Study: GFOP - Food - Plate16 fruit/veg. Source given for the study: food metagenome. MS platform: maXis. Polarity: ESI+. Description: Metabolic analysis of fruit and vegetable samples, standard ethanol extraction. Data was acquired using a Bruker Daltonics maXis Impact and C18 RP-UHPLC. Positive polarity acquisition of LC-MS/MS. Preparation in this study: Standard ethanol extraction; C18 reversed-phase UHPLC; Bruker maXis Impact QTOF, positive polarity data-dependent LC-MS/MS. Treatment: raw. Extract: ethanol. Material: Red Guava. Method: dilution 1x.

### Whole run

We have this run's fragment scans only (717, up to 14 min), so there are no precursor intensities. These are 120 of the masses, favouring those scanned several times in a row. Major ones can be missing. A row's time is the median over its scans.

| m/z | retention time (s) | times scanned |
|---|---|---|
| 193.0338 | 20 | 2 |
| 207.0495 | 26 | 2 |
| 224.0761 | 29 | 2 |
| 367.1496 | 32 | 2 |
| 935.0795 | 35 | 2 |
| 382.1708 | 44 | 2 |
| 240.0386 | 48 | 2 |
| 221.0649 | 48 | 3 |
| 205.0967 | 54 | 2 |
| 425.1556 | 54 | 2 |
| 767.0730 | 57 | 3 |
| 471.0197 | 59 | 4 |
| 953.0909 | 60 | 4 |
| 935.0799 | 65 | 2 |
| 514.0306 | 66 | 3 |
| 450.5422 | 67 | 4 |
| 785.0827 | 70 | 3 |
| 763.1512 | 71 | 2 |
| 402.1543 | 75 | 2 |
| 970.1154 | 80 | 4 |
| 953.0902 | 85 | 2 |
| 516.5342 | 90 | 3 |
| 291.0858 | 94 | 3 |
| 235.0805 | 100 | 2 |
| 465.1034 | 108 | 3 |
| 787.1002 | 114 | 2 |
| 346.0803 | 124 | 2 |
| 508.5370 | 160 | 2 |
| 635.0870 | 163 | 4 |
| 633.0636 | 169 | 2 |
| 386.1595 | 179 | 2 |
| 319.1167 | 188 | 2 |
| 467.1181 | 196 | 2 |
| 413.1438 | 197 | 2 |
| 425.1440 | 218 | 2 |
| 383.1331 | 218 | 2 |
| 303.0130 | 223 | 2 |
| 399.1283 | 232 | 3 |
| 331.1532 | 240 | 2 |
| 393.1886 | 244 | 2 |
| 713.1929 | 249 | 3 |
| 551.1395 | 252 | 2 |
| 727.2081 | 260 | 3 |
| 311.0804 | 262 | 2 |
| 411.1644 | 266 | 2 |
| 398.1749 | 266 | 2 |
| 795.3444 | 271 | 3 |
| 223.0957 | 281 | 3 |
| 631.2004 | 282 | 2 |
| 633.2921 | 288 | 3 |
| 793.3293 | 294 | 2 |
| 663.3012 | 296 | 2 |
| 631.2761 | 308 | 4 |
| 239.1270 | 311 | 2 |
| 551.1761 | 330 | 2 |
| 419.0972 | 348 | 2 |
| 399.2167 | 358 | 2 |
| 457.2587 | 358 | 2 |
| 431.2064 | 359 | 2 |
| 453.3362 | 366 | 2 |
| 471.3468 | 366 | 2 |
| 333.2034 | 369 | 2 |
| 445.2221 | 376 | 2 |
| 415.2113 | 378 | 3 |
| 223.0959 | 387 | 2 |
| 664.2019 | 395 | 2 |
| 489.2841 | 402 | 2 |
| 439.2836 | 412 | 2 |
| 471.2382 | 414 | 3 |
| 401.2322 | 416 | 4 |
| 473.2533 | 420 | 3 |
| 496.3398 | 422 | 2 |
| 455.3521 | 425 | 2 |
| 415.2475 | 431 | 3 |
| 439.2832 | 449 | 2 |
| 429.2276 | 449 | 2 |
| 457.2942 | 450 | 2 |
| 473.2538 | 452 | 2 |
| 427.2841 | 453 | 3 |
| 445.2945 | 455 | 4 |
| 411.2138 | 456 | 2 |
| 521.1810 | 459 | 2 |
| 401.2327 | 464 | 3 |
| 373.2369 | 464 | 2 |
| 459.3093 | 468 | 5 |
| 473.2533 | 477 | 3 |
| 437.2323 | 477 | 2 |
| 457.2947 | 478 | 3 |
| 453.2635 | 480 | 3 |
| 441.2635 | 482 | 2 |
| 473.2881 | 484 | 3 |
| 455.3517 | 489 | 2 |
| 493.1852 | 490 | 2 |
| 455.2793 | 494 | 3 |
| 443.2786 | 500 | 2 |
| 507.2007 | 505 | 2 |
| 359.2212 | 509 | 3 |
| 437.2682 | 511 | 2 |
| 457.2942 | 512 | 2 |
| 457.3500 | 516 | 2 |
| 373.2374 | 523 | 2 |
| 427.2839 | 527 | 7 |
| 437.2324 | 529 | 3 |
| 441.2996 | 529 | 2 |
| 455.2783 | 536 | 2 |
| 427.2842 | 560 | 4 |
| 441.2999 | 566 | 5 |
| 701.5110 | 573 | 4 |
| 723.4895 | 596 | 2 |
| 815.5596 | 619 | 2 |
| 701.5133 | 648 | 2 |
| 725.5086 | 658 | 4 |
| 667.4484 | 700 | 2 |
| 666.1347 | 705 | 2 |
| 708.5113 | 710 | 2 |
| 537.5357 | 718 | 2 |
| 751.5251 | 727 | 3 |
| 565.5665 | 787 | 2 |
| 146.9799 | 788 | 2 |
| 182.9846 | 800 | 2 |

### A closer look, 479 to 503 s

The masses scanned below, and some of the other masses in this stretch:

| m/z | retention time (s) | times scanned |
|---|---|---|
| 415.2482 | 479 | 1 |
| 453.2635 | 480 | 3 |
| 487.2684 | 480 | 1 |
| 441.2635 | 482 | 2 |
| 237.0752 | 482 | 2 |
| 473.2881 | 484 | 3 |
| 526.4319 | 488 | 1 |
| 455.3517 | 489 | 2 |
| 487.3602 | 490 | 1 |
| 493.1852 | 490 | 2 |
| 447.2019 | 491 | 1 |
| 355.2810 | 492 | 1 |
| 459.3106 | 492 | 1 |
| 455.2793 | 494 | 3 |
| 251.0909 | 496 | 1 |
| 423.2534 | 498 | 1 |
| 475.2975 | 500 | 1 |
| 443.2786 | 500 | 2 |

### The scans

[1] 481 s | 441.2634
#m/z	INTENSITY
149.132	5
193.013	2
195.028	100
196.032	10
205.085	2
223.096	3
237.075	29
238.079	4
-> Likely formula C27H36O5 ([M+H]+, ion C27H37O5+). (p = 0.90).
Structure candidates, most likely first: CC(C)CC1c2c(O)c(C=O)c(O)c(C=O)c2OC23CCC1(C)C2C1C(CC3C)C1(C)C as [M+H]+ (17%) | CCCC1c2c(O)c(C=O)c(O)c(C=O)c2OC2(C)CCC3C(C=C(C)CCC12)C3(C)C as [M+H]+ (16%) | CC(C)CC(c1c(O)c(C=O)c(O)c(C=O)c1O)C1CCC(C)(O)C2C1CCC1C2C1(C)C as [M+H-H2O]+ (6%) | C=C1CCC2C(C3C1CCC3(C)Cc1c(O)c(C=O)c(O)c(C(=O)CCC)c1O)C2(C)C as [M+H]+ (3%) | not listed (58%)
Peak formulas, by exact mass: 237.075: C12H13O5+ | 195.028: C9H7O5+ | 149.132: C11H17+

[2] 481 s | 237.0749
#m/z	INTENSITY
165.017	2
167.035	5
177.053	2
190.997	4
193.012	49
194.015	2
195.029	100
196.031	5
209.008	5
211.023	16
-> Tentative composition C12H13O5+. (p = 0.73).
Structure candidates for C12H12O5 [M+H]+, most likely first: Cc1c(O)c(C=O)c2c(c1O)C(=O)CC(C)O2 (in silico) (7%) | CC=CC(=O)c1c(O)c(C)c(O)c(C=O)c1O (in silico) (6%) | not listed (87%)
Peak formulas, by exact mass: 195.029: C9H7O5+ (C3H6 lost) | 193.012: C9H5O5+ (C3H8 lost) | 167.035: C8H7O4+ (C4H6O lost)

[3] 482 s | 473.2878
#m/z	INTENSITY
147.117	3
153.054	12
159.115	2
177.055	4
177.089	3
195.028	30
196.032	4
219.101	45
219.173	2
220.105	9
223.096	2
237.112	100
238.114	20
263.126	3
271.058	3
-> Tentative composition C28H41O6+. (p = 0.51).
Peak formulas, by exact mass: 237.112: C13H17O4+ | 219.101: C13H15O3+ | 195.028: C9H7O5+ | 177.055: C10H9O3+ | 153.054: C8H9O3+

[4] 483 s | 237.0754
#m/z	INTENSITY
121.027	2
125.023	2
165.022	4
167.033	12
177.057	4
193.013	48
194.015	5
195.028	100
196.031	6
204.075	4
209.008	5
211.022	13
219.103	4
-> Tentative composition C12H13O5+. (p = 0.73).
Structure candidates for C12H12O5 [M+H]+, most likely first: Cc1c(O)c(C=O)c2c(c1O)C(=O)CC(C)O2 (in silico) (7%) | CC=CC(=O)c1c(O)c(C)c(O)c(C=O)c1O (in silico) (6%) | not listed (87%)
Peak formulas, by exact mass: 195.028: C9H7O5+ (C3H6 lost) | 193.013: C9H5O5+ (C3H8 lost) | 167.033: C8H7O4+ (C4H6O lost)

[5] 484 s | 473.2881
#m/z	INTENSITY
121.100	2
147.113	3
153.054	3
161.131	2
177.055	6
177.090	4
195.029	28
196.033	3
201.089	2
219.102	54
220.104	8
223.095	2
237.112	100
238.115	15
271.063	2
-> Tentative composition C28H41O6+. (p = 0.51).
Peak formulas, by exact mass: 237.112: C13H17O4+ | 219.102: C13H15O3+ | 195.029: C9H7O5+ | 177.055: C10H9O3+

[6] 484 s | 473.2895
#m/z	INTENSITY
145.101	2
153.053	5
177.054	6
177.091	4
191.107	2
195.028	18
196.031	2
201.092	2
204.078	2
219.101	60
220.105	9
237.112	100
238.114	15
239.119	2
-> Tentative composition C28H41O6+. (p = 0.51).
Peak formulas, by exact mass: 237.112: C13H17O4+ | 219.101: C13H15O3+ | 195.028: C9H7O5+ | 177.054: C10H9O3+

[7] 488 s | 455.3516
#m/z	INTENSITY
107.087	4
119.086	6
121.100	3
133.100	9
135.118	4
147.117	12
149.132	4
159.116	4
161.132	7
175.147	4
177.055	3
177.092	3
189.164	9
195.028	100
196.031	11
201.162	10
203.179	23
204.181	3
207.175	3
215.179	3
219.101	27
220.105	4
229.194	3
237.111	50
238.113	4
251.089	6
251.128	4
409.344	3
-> Tentative composition C30H47O3+. Much of the strong signal is not assigned to this ion.

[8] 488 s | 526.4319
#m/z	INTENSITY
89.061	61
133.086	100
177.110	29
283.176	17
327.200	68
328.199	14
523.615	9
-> Likely formula C27H56O8 ([M+NH4]+, ion C27H60NO8+). (p = 0.97). Likely class: Organooxygen compounds.
Structure candidates for C27H56O8 [M+NH4]+, most likely first: CCCCCCCCCCCCCOCCOCCOCCOCCOCCOCCOCCO (19%) | CCCCCCCCCCCC(C)OCCOCCOCCOCCOCCOCCOCCO (in silico) (10%) | not listed (71%)
Peak formulas, by exact mass: 327.200: C14H31O8+ | 283.176: C12H27O7+

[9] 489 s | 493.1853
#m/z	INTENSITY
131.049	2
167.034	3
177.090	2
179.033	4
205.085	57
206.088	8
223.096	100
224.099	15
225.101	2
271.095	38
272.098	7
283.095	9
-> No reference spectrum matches. No confident formula.

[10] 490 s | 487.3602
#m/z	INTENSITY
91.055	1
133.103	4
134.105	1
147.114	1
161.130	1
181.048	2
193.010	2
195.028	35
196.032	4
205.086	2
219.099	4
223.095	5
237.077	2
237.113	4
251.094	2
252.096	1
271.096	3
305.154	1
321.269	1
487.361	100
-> Tentative composition C25H52NaO7+. This ion alone may not settle the call.

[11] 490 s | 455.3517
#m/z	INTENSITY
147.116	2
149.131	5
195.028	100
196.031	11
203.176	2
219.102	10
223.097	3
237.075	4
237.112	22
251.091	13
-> Tentative composition C30H47O3+. Much of the strong signal is not assigned to this ion.

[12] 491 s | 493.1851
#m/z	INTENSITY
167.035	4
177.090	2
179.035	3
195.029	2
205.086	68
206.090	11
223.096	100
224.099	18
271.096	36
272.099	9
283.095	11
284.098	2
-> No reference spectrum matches. No confident formula.

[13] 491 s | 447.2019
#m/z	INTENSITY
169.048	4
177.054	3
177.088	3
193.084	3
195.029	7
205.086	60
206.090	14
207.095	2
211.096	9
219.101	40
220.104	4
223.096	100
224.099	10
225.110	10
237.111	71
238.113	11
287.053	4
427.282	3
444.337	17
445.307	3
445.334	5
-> Likely formula C24H30O8 ([M+H]+, ion C24H31O8+). (p = 0.84).
Peak formulas, by exact mass: 287.053: C15H11O6+ | 237.111: C13H17O4+ | 223.096: C12H15O4+ | 219.101: C13H15O3+ | 211.096: C11H15O4+ | 205.086: C12H13O3+ | 195.029: C9H7O5+ | 169.048: C8H9O4+

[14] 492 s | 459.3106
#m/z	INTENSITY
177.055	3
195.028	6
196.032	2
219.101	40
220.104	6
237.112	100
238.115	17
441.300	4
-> Likely formula C28H42O5 ([M+H]+, ion C28H43O5+). (p = 0.82).
Peak formulas, by exact mass: 441.300: C28H41O4+ (H2O lost) | 237.112: C13H17O4+ | 219.101: C13H15O3+ | 195.028: C9H7O5+

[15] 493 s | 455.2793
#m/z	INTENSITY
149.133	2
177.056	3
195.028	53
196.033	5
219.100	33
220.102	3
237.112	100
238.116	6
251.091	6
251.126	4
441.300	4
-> Likely formula C28H38O5 ([M+H]+, ion C28H39O5+). A better scan would help confirm this. (p = 0.88).
Structure candidates for C28H38O5 [M+H]+, most likely first: Macrocarpal C, C=C1CCC2C(C3C1CCC3(C)C(CC(C)C)c1c(O)c(C=O)c(O)c(C=O)c1O)C2(C)C (19%) | Euglobal IVa, CC1=CCCC2(C)Oc3c(C=O)c(O)c(C=O)c(O)c3C(CC(C)C)C2C2C(CC1)C2(C)C (7%) | CC(C)CC1c2c(O)c(C=O)c(O)c(C=O)c2OC2CC3(CC21C)C(C(C)C)=CCCC3C (3%) | not listed (71%)
Peak formulas, by exact mass: 251.091: C13H15O5+ | 237.112: C13H17O4+ | 195.028: C9H7O5+

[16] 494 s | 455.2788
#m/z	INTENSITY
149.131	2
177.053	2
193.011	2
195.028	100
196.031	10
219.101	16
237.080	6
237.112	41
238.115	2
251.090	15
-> The ion is C28H39O5+. (p = 1.00). Likely class: Prenol lipids.
Peak formulas, by exact mass: 251.090: C13H15O5+ | 237.112: C13H17O4+ | 219.101: C13H15O3+ | 195.028: C9H7O5+

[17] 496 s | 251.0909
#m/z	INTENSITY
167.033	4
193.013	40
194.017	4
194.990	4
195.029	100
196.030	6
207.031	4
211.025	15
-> Likely formula C13H14O5 ([M+H]+, ion C13H15O5+). (p = 0.73).
Structure candidates for C13H14O5 [M+H]+, most likely first: CC(C)=CCc1c(O)c(C=O)c(O)c(C=O)c1O (in silico) (11%) | not listed (89%)
Peak formulas, by exact mass: 195.029: C9H7O5+ (C4H8 lost) | 193.013: C9H5O5+ (C4H10 lost) | 167.033: C8H7O4+ (C5H8O lost)

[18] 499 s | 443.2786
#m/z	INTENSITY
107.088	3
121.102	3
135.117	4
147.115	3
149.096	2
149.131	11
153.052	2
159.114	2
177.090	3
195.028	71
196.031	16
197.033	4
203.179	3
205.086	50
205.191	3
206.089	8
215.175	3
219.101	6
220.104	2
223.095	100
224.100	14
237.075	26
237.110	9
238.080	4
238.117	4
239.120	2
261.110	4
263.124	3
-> Tentative composition C27H39O5+. (p = 0.76).
Peak formulas, by exact mass: 237.075: C12H13O5+ | 223.095: C12H15O4+ | 219.101: C13H15O3+ | 205.086: C12H13O3+ | 195.028: C9H7O5+ | 149.131: C11H17+

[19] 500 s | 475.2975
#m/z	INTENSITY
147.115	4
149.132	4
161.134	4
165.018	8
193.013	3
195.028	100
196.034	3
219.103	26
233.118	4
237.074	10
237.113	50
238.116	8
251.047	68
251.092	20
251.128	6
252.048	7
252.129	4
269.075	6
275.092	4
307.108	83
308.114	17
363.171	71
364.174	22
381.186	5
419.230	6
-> Tentative composition C28H44O4P+.

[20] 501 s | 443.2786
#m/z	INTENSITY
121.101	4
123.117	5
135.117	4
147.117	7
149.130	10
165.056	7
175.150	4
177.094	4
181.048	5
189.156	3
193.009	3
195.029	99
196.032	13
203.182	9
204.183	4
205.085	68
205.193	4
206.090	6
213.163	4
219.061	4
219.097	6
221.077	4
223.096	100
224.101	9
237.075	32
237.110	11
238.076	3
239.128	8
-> Tentative composition C27H39O5+. (p = 0.76).
Peak formulas, by exact mass: 239.128: C13H19O4+ | 237.075: C12H13O5+ | 223.096: C12H15O4+ | 205.085: C12H13O3+ | 195.029: C9H7O5+ | 147.117: C11H15+ | 123.117: C9H15+ | 121.101: C9H13+

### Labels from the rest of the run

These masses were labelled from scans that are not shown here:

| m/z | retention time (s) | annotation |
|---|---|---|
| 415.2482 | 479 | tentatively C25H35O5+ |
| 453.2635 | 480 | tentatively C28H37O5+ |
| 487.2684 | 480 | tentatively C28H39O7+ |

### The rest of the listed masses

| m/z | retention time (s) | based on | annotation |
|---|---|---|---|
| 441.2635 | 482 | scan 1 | probably C27H36O5 [M+H]+ |
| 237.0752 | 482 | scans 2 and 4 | tentatively C12H13O5+ |
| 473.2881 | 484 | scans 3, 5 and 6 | tentatively C28H41O6+ |
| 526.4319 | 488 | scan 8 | probably C27H56O8 [M+NH4]+ |
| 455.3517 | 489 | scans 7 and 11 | tentatively C30H47O3+ (the spectrum may be mixed) |
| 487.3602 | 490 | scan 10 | tentatively C25H52NaO7+ |
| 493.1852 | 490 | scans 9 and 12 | unknown |
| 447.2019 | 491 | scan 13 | probably C24H30O8 [M+H]+ |
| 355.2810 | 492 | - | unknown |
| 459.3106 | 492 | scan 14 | probably C28H42O5 [M+H]+ |
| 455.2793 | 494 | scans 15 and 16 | probably C28H38O5 [M+H]+ |
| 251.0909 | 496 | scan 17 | probably C13H14O5 [M+H]+ |
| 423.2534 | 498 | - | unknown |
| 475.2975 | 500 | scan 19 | tentatively C28H44O4P+ |
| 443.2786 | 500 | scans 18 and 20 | tentatively C27H39O5+ |